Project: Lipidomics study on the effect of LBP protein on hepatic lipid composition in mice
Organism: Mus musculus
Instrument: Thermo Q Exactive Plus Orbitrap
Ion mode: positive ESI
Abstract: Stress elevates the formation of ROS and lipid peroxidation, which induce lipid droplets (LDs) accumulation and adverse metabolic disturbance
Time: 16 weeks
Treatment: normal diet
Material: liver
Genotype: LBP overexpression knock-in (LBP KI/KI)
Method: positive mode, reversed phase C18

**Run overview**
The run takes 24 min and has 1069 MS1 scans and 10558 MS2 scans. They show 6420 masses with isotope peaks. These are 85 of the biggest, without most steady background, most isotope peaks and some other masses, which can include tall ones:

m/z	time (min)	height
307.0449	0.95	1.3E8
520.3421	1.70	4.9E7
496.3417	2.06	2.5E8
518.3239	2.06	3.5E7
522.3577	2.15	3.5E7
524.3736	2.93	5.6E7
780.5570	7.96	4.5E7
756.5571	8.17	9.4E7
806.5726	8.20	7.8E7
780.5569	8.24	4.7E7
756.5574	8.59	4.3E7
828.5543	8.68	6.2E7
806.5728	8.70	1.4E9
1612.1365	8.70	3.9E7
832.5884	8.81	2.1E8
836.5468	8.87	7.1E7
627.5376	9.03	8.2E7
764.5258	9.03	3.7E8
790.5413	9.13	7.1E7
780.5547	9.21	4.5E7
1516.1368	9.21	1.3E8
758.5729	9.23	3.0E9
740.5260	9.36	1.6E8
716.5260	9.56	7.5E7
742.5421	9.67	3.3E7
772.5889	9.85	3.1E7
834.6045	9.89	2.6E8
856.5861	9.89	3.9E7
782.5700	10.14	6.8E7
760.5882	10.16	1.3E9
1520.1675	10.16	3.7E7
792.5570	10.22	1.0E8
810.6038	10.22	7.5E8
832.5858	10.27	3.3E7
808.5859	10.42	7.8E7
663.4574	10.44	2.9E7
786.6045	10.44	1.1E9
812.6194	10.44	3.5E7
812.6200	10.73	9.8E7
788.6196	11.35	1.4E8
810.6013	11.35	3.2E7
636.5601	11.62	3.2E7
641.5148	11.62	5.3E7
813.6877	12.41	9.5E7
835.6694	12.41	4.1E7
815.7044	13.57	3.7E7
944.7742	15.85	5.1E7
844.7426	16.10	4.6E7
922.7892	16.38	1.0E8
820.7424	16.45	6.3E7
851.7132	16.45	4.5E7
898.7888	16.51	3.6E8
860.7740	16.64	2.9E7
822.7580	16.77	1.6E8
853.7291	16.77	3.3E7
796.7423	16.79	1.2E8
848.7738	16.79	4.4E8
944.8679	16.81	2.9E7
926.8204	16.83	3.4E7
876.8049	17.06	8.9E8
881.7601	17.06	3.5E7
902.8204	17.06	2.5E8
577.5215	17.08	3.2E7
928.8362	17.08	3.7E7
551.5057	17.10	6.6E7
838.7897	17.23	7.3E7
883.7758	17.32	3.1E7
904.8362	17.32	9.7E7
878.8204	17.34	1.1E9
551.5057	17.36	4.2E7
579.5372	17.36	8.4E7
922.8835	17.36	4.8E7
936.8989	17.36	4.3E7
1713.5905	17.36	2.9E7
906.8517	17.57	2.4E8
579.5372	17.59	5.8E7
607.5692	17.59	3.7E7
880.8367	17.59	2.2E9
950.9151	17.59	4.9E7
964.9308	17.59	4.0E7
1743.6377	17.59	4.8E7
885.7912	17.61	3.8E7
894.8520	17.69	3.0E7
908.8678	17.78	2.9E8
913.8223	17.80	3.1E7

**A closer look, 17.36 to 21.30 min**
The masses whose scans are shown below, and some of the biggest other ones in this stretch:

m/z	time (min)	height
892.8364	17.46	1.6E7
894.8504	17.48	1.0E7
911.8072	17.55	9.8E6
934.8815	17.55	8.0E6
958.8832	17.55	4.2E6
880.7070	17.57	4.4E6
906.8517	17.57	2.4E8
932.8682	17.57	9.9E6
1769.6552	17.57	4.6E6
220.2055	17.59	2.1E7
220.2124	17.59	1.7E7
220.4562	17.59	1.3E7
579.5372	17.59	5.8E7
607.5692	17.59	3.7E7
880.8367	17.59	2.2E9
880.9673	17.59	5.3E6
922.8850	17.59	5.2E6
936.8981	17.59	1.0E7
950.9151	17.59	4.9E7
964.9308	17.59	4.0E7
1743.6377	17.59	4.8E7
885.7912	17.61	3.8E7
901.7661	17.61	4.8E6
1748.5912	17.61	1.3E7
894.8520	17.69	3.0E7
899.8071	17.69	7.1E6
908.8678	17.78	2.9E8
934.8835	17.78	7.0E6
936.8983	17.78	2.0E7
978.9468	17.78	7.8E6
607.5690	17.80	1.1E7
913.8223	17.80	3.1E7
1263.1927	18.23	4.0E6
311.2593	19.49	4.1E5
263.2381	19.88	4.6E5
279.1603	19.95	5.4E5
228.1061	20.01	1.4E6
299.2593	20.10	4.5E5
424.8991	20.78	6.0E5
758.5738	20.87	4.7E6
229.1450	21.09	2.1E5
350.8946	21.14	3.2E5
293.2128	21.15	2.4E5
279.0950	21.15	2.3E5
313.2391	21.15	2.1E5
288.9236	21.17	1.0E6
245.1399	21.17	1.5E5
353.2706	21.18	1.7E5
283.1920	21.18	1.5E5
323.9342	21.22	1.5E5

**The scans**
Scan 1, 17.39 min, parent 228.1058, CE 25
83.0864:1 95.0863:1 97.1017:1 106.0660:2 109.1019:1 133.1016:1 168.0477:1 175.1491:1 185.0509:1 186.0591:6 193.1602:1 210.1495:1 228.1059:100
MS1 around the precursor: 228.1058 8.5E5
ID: Neutral losses: C3H6 to 186.0591. Low-mass fragments fit 109.1019 C8H13+, 106.0660 C7H8N+, 97.1017 C7H13+, 95.0863 C7H11+, 83.0864 C6H11+.

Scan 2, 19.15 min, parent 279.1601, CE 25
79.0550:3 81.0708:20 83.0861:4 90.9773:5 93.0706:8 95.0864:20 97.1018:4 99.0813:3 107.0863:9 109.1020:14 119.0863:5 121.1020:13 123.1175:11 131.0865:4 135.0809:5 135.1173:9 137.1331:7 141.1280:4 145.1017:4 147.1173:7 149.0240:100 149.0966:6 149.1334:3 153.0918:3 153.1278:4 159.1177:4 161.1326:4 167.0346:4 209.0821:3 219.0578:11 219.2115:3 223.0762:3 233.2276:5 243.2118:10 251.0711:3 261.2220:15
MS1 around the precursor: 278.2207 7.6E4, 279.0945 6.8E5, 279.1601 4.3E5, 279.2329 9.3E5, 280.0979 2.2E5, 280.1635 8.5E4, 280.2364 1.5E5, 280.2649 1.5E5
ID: Ion C16H23O4+, likely [M+H]+ of C16H22O4; structure open.
Fragment ions:
- m/z 149.0966 C10H13O+ loss of C6H10O3
- m/z 149.0240 C8H5O3+ loss of C8H18O
- m/z 147.1173 C11H15+ loss of C5H8O4
- m/z 145.1017 C11H13+ loss of C5H10O4
- m/z 137.1331 C10H17+ loss of C6H6O4
- m/z 135.1173 C10H15+ loss of C6H8O4
- m/z 135.0809 C9H11O+ loss of C7H12O3
- m/z 131.0865 C10H11+ loss of C6H12O4
- m/z 123.1175 C9H15+ loss of C7H8O4
- m/z 121.1020 C9H13+ loss of C7H10O4
- m/z 119.0863 C9H11+ loss of C7H12O4
- m/z 109.1020 C8H13+ loss of C8H10O4
- m/z 107.0863 C8H11+ loss of C8H12O4
- m/z 95.0864 C7H11+ loss of C9H12O4
- m/z 93.0706 C7H9+ loss of C9H14O4
- m/z 83.0861 C6H11+ loss of C10H12O4
- m/z 81.0708 C6H9+ loss of C10H14O4
Ranked candidates for C16H22O4 [M+H]+:
- Dibutyl phthalate, CCCCOC(=O)c1ccccc1C(=O)OCCCC (0.14)
- something else (0.86)

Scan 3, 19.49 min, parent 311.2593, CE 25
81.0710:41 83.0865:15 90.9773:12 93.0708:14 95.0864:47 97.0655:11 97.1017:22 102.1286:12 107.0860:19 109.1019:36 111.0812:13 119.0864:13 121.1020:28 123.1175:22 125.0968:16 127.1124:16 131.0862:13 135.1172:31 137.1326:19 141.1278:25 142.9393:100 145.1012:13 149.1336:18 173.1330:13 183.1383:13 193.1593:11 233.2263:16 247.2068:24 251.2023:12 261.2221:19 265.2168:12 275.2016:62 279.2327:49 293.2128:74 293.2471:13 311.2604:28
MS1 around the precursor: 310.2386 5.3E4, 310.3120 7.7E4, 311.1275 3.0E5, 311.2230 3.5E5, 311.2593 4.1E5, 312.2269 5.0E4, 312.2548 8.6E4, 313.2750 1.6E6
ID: Ion formula probably C19H35O3+. The call may need more than this one scan. The spectrum may be mixed.
Fragment ions:
- m/z 311.2604 C19H35O3+ precursor
- m/z 251.2023 C16H27O2+ loss of C3H8O
- m/z 247.2068 C17H27O+
- m/z 193.1593 C13H21O+ loss of C6H14O2
- m/z 149.1336 C11H17+ loss of C8H18O3
- m/z 141.1278 C9H17O+ loss of C10H18O2
- m/z 135.1172 C10H15+ loss of C9H20O3
- m/z 131.0862 C10H11+
- m/z 127.1124 C8H15O+ loss of C11H20O2
- m/z 125.0968 C8H13O+ loss of C11H22O2
- m/z 123.1175 C9H15+ loss of C10H20O3
- m/z 121.1020 C9H13+ loss of C10H22O3
- m/z 119.0864 C9H11+
- m/z 111.0812 C7H11O+
- m/z 109.1019 C8H13+
- m/z 107.0860 C8H11+
- m/z 97.1017 C7H13+
- m/z 97.0655 C6H9O+
- m/z 95.0864 C7H11+
- m/z 93.0708 C7H9+
- m/z 83.0865 C6H11+
- m/z 81.0710 C6H9+

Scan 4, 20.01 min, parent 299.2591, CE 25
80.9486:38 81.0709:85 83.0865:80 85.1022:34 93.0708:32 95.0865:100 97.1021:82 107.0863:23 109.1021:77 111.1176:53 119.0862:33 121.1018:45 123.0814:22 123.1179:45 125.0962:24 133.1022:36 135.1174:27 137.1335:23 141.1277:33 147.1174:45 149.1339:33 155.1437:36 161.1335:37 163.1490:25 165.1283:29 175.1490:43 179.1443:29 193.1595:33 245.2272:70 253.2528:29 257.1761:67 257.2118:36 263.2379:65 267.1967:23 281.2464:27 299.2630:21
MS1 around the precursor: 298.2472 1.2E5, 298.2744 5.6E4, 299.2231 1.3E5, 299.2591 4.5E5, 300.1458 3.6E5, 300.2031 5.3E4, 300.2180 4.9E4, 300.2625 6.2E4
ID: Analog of FA 18:2; mass difference +18.0106, +H2O. That gives C18H35O3+. The formula is firmer than the structure.
Fragment ions:
- m/z 299.2630 C18H35O3+ precursor
- m/z 163.1490 C12H19+
- m/z 161.1335 C12H17+
- m/z 155.1437 C10H19O+ loss of C8H16O2
- m/z 149.1339 C11H17+
- m/z 147.1174 C11H15+
- m/z 141.1277 C9H17O+ loss of C9H18O2
- m/z 137.1335 C10H17+ loss of C8H18O3
- m/z 135.1174 C10H15+
- m/z 133.1022 C10H13+
- m/z 125.0962 C8H13O+ loss of C10H22O2
- m/z 123.1179 C9H15+ loss of C9H20O3
- m/z 123.0814 C8H11O+
- m/z 121.1018 C9H13+
- m/z 119.0862 C9H11+
- m/z 111.1176 C8H15+ loss of C10H20O3
- m/z 109.1021 C8H13+ loss of C10H22O3
- m/z 107.0863 C8H11+
- m/z 97.1021 C7H13+
- m/z 95.0865 C7H11+
- m/z 93.0708 C7H9+
- m/z 85.1022 C6H13+
- m/z 83.0865 C6H11+
- m/z 81.0709 C6H9+

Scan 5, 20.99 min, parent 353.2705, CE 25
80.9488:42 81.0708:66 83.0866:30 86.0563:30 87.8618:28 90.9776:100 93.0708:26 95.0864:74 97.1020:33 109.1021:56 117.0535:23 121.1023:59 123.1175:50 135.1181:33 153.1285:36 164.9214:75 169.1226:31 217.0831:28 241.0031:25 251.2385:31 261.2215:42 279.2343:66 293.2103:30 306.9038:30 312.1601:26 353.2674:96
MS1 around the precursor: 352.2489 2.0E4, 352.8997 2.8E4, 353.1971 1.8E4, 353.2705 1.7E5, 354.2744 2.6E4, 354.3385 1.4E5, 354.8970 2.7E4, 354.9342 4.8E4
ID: Low-mass fragments fit 153.1285 C10H17O+, 135.1181 C10H15+, 123.1175 C9H15+, 121.1023 C9H13+, 109.1021 C8H13+, 97.1020 C7H13+, 95.0864 C7H11+, 93.0708 C7H9+, 83.0866 C6H11+, 81.0708 C6H9+.

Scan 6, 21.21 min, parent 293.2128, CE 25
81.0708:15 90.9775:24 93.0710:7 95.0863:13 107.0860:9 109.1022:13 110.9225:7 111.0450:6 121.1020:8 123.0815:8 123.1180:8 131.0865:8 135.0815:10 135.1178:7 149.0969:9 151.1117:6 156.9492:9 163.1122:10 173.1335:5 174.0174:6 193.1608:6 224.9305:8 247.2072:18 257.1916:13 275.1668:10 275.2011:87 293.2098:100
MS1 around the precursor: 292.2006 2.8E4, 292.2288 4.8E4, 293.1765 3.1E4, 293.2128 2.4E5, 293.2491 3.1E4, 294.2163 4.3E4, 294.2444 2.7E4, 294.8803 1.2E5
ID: Neutral losses: 2 H2O to 257.1916, CH2O2 to 247.2072. Low-mass fragments fit 173.1335 C13H17+, 135.1178 C10H15+, 135.0815 C9H11O+, 131.0865 C10H11+, 123.1180 C9H15+, 123.0815 C8H11O+, 121.1020 C9H13+, 111.0450 C6H7O2+, 109.1022 C8H13+, 107.0860 C8H11+, 95.0863 C7H11+, 93.0710 C7H9+, 81.0708 C6H9+.

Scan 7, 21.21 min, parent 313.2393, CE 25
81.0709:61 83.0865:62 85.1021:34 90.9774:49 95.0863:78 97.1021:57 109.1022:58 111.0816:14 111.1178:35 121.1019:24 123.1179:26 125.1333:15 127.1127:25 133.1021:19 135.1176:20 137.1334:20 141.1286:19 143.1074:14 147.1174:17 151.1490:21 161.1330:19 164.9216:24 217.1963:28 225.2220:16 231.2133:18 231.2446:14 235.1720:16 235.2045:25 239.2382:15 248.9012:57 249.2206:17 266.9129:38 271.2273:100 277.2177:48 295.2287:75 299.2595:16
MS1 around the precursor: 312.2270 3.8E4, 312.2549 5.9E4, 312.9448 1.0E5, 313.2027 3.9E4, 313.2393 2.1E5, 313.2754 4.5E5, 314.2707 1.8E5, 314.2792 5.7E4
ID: Composition C18H33O4+; not identified further. The spectrum may be mixed.
Fragment ions:
- m/z 295.2287 C18H31O3+ loss of H2O
- m/z 277.2177 C18H29O2+ loss of 2 H2O
- m/z 239.2382 C16H31O+ loss of C2H2O3
- m/z 235.1720 C15H23O2+
- m/z 231.2133 C17H27+
- m/z 217.1963 C16H25+
- m/z 161.1330 C12H17+
- m/z 151.1490 C11H19+ loss of C7H14O4
- m/z 147.1174 C11H15+
- m/z 143.1074 C8H15O2+ loss of C10H18O2
- m/z 141.1286 C9H17O+ loss of C9H16O3
- m/z 137.1334 C10H17+ loss of C8H16O4
- m/z 135.1176 C10H15+ loss of C8H18O4
- m/z 133.1021 C10H13+
- m/z 127.1127 C8H15O+ loss of C10H18O3
- m/z 125.1333 C9H17+ loss of C9H16O4
- m/z 123.1179 C9H15+ loss of C9H18O4
- m/z 121.1019 C9H13+ loss of C9H20O4
- m/z 111.1178 C8H15+
- m/z 111.0816 C7H11O+
- m/z 109.1022 C8H13+
- m/z 97.1021 C7H13+
- m/z 95.0863 C7H11+
- m/z 85.1021 C6H13+
- m/z 83.0865 C6H11+
- m/z 81.0709 C6H9+

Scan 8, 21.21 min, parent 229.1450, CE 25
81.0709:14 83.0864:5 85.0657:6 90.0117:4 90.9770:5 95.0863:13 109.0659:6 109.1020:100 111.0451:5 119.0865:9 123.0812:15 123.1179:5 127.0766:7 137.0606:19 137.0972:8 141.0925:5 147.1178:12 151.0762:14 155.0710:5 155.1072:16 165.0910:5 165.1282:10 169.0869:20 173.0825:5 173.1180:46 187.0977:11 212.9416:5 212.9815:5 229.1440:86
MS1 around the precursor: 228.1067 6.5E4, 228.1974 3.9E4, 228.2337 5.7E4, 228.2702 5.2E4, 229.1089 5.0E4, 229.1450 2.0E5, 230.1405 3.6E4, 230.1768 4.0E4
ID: Ion C12H21O4+, likely [M+H]+ of C12H20O4; structure open.
Fragment ions:
- m/z 229.1440 C12H21O4+ precursor
- m/z 187.0977 C9H15O4+ loss of C3H6
- m/z 173.1180 C9H17O3+ loss of C3H4O
- m/z 173.0825 C8H13O4+ loss of C4H8
- m/z 169.0869 C9H13O3+ loss of C3H8O
- m/z 165.1282 C11H17O+ loss of CH2O2 + H2O
- m/z 155.1072 C9H15O2+ loss of C3H6O2
- m/z 155.0710 C8H11O3+ loss of C4H10O
- m/z 151.0762 C9H11O2+
- m/z 147.1178 C11H15+
- m/z 141.0925 C8H13O2+ loss of C4H8O2
- m/z 137.0972 C9H13O+ loss of C3H8O3
- m/z 127.0766 C7H11O2+ loss of C5H10O2
- m/z 123.1179 C9H15+ loss of C3H6O4
- m/z 123.0812 C8H11O+ loss of C4H10O3
- m/z 119.0865 C9H11+
- m/z 111.0451 C6H7O2+ loss of C6H14O2
- m/z 109.1020 C8H13+ loss of C4H8O4
- m/z 109.0659 C7H9O+ loss of C5H12O3
- m/z 95.0863 C7H11+ loss of C5H10O4
- m/z 85.0657 C5H9O+ loss of C7H12O3
- m/z 83.0864 C6H11+ loss of C6H10O4
- m/z 81.0709 C6H9+ loss of C6H12O4

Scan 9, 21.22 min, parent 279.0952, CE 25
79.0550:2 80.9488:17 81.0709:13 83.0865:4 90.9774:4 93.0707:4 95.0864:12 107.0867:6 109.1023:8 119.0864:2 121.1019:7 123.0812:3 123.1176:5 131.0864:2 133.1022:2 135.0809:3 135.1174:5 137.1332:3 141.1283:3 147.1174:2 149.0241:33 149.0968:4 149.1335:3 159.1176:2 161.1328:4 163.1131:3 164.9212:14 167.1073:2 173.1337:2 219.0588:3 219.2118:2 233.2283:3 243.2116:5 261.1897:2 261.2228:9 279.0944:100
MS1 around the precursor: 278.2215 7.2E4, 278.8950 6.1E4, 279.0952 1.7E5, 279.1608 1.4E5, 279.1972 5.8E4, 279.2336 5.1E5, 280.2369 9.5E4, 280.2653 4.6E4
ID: Ion formula probably C18H16OP+. A better scan would help confirm this. The spectrum may be mixed.

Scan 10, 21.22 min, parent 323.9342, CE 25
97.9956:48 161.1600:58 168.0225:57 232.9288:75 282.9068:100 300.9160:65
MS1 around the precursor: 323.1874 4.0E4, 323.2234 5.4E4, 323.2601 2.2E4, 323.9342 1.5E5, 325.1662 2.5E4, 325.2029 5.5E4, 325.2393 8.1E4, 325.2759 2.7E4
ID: Likely inorganic or metal-containing ion. A better scan would help confirm this.

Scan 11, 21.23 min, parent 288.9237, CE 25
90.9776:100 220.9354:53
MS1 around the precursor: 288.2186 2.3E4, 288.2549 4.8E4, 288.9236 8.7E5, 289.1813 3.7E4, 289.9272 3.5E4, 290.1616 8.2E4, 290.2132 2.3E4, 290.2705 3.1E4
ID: Likely inorganic or metal-containing ion.

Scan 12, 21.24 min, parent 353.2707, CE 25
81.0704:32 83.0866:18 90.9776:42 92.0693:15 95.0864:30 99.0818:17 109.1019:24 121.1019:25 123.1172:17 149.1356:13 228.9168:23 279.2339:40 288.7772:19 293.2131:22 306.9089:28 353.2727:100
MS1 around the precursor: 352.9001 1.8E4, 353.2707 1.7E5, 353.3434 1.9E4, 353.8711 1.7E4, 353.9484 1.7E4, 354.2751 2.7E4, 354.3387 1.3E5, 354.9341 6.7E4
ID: Composition C21H37O4+; not identified further.
Fragment ions:
- m/z 353.2727 C21H37O4+ precursor
- m/z 293.2131 C18H29O3+ loss of C3H8O
- m/z 279.2339 C18H31O2+ loss of C3H6O2
- m/z 123.1172 C9H15+
- m/z 121.1019 C9H13+
- m/z 109.1019 C8H13+
- m/z 99.0818 C6H11O+
- m/z 95.0864 C7H11+
- m/z 83.0866 C6H11+
- m/z 81.0704 C6H9+

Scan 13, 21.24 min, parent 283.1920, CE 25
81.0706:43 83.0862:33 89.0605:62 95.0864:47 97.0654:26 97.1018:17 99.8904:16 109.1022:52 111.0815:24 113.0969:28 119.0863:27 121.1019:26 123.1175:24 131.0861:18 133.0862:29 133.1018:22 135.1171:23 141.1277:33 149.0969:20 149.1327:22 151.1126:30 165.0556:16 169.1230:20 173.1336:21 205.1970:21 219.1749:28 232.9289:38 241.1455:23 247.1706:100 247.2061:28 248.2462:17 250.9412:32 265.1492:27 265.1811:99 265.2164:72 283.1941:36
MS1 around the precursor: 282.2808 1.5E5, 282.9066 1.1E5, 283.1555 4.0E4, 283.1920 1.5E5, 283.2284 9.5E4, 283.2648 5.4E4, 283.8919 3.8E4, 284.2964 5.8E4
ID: Ion C16H27O4+, likely [M+H]+ of C16H26O4; structure open. The spectrum may be mixed.
Fragment ions:
- m/z 283.1941 C16H27O4+ precursor
- m/z 265.1811 C16H25O3+ loss of H2O
- m/z 247.1706 C16H23O2+ loss of 2 H2O
- m/z 241.1455 C13H21O4+ loss of C3H6
- m/z 205.1970 C15H25+ loss of CH2O4
- m/z 173.1336 C13H17+
- m/z 169.1230 C10H17O2+ loss of C6H10O2
- m/z 151.1126 C10H15O+ loss of C6H12O3
- m/z 149.0969 C10H13O+ loss of C6H14O3
- m/z 141.1277 C9H17O+ loss of C7H10O3
- m/z 135.1171 C10H15+ loss of C6H12O4
- m/z 133.1018 C10H13+ loss of C6H14O4
- m/z 131.0861 C10H11+
- m/z 123.1175 C9H15+ loss of C7H12O4
- m/z 121.1019 C9H13+ loss of C7H14O4
- m/z 119.0863 C9H11+ loss of C7H16O4
- m/z 113.0969 C7H13O+ loss of C9H14O3
- m/z 111.0815 C7H11O+ loss of C9H16O3
- m/z 109.1022 C8H13+ loss of C8H14O4
- m/z 97.1018 C7H13+ loss of C9H14O4
- m/z 97.0654 C6H9O+ loss of C10H18O3
- m/z 95.0864 C7H11+ loss of C9H16O4
- m/z 83.0862 C6H11+
- m/z 81.0706 C6H9+

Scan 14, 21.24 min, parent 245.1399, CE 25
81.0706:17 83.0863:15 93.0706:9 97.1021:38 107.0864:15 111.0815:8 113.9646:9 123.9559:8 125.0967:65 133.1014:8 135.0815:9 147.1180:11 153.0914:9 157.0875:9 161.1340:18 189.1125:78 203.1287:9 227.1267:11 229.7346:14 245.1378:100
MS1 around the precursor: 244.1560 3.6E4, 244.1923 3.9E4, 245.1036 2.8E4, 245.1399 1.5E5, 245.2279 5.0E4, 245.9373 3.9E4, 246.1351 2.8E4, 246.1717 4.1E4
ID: Neutral losses: C6H10O5 to 83.0863. Low-mass fragments fit 157.0875 C8H13O3+, 111.0815 C7H11O+, 107.0864 C8H11+, 97.1021 C7H13+, 93.0706 C7H9+, 83.0863 C6H11+, 81.0706 C6H9+.

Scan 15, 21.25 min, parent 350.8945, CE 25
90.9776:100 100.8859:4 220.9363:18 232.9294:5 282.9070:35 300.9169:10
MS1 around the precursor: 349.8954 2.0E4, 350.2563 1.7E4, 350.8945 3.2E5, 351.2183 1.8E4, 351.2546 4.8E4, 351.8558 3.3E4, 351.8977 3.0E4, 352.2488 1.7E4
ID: Likely inorganic or metal-containing ion.

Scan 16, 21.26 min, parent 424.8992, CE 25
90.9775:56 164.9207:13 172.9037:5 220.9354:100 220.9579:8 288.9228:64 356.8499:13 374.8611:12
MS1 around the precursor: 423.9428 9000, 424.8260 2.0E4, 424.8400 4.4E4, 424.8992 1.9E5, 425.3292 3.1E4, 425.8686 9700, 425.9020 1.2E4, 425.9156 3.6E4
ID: Likely inorganic or metal-containing ion. A better scan would help confirm this.

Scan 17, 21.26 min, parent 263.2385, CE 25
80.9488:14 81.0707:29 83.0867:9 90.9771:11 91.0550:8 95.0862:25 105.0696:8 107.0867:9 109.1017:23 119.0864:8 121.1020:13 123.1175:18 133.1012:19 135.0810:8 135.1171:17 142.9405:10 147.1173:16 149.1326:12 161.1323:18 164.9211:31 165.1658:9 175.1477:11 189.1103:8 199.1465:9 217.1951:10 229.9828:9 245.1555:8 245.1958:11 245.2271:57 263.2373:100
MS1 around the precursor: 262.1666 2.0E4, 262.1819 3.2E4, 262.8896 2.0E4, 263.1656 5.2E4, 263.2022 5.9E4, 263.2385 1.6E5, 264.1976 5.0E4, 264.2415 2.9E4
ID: Low-mass fragments fit 123.1175 C9H15+, 121.1020 C9H13+, 119.0864 C9H11+, 109.1017 C8H13+, 107.0867 C8H11+, 95.0862 C7H11+, 91.0550 C7H7+, 83.0867 C6H11+, 81.0707 C6H9+. The spectrum may be mixed.

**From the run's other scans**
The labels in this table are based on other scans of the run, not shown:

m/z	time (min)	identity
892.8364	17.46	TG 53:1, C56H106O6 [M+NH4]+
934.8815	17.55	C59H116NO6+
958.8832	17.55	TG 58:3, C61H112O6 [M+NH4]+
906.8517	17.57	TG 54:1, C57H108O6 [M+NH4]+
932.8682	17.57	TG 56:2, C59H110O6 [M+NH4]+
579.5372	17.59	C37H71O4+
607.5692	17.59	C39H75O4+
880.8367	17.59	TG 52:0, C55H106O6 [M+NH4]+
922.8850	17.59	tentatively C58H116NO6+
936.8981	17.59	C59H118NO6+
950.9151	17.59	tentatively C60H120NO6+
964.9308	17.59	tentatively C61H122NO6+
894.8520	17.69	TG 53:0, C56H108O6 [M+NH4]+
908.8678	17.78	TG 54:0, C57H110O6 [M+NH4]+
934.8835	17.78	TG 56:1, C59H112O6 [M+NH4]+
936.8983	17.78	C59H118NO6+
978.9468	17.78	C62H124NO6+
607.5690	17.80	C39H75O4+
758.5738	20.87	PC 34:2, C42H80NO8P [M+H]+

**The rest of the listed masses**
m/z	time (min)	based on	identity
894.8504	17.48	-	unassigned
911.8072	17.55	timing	probably [M+Na]+ of the molecule that gives 906.8517 (TG 54:1)
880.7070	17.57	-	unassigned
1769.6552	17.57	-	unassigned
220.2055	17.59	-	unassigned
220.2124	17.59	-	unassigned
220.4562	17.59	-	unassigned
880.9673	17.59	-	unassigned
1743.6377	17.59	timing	probably [2M+NH4]+ of the molecule that gives 880.8367 (TG 52:0)
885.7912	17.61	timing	probably [M+Na]+ of the molecule that gives 880.8367 (TG 52:0)
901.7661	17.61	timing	probably [M+K]+ of the molecule that gives 880.8367 (TG 52:0)
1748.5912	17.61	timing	probably [2M+Na]+ of the molecule that gives 880.8367 (TG 52:0)
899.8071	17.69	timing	probably [M+Na]+ of the molecule that gives 894.8520 (TG 53:0)
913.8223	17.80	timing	probably [M+Na]+ of the molecule that gives 908.8678 (TG 54:0)
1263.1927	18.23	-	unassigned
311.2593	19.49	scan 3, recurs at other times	tentatively C19H35O3+ (the spectrum may be mixed) (perhaps background, or a peak's tail)
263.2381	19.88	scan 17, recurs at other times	unassigned (perhaps background, or a peak's tail)
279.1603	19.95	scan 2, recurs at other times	probably C16H22O4 [M+H]+ (perhaps background, or a peak's tail)
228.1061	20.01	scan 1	unassigned
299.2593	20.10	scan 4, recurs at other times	C18H35O3+ (perhaps background, or a peak's tail)
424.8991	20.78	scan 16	probably an inorganic or metal-containing ion
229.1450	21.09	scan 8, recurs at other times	probably C12H20O4 [M+H]+ (perhaps background, or a peak's tail)
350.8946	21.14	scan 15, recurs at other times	probably an inorganic or metal-containing ion (perhaps background, or a peak's tail)
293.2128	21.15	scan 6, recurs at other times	unassigned (perhaps background, or a peak's tail)
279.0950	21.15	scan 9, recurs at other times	tentatively C18H16OP+ (the spectrum may be mixed) (perhaps background, or a peak's tail)
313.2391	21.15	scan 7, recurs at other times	C18H33O4+ (the spectrum may be mixed) (perhaps background, or a peak's tail)
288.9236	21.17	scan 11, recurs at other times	probably an inorganic or metal-containing ion (perhaps background, or a peak's tail)
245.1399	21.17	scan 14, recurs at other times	unassigned (perhaps background, or a peak's tail)
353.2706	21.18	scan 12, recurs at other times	C21H37O4+ (perhaps background, or a peak's tail)
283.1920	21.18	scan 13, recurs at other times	probably C16H26O4 [M+H]+ (the spectrum may be mixed) (perhaps background, or a peak's tail)
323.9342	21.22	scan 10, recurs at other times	probably an inorganic or metal-containing ion (perhaps background, or a peak's tail)

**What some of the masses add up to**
- At 17.57 min, 2 masses probably come from one molecule, TG 54:1 (C57H108O6): 906.8517 [M+NH4]+ and 911.8072 [M+Na]+.
- At 17.59 min, 5 masses probably come from one molecule, TG 52:0 (C55H106O6): 880.8367 [M+NH4]+, 885.7912 [M+Na]+, 901.7661 [M+K]+, 1748.5912 [2M+Na]+ and 1743.6377 [2M+NH4]+.
- At 17.69 min, 2 masses probably come from one molecule, TG 53:0 (C56H108O6): 894.8520 [M+NH4]+ and 899.8071 [M+Na]+.
- At 17.78 min, 2 masses probably come from one molecule, TG 54:0 (C57H110O6): 908.8678 [M+NH4]+ and 913.8223 [M+Na]+.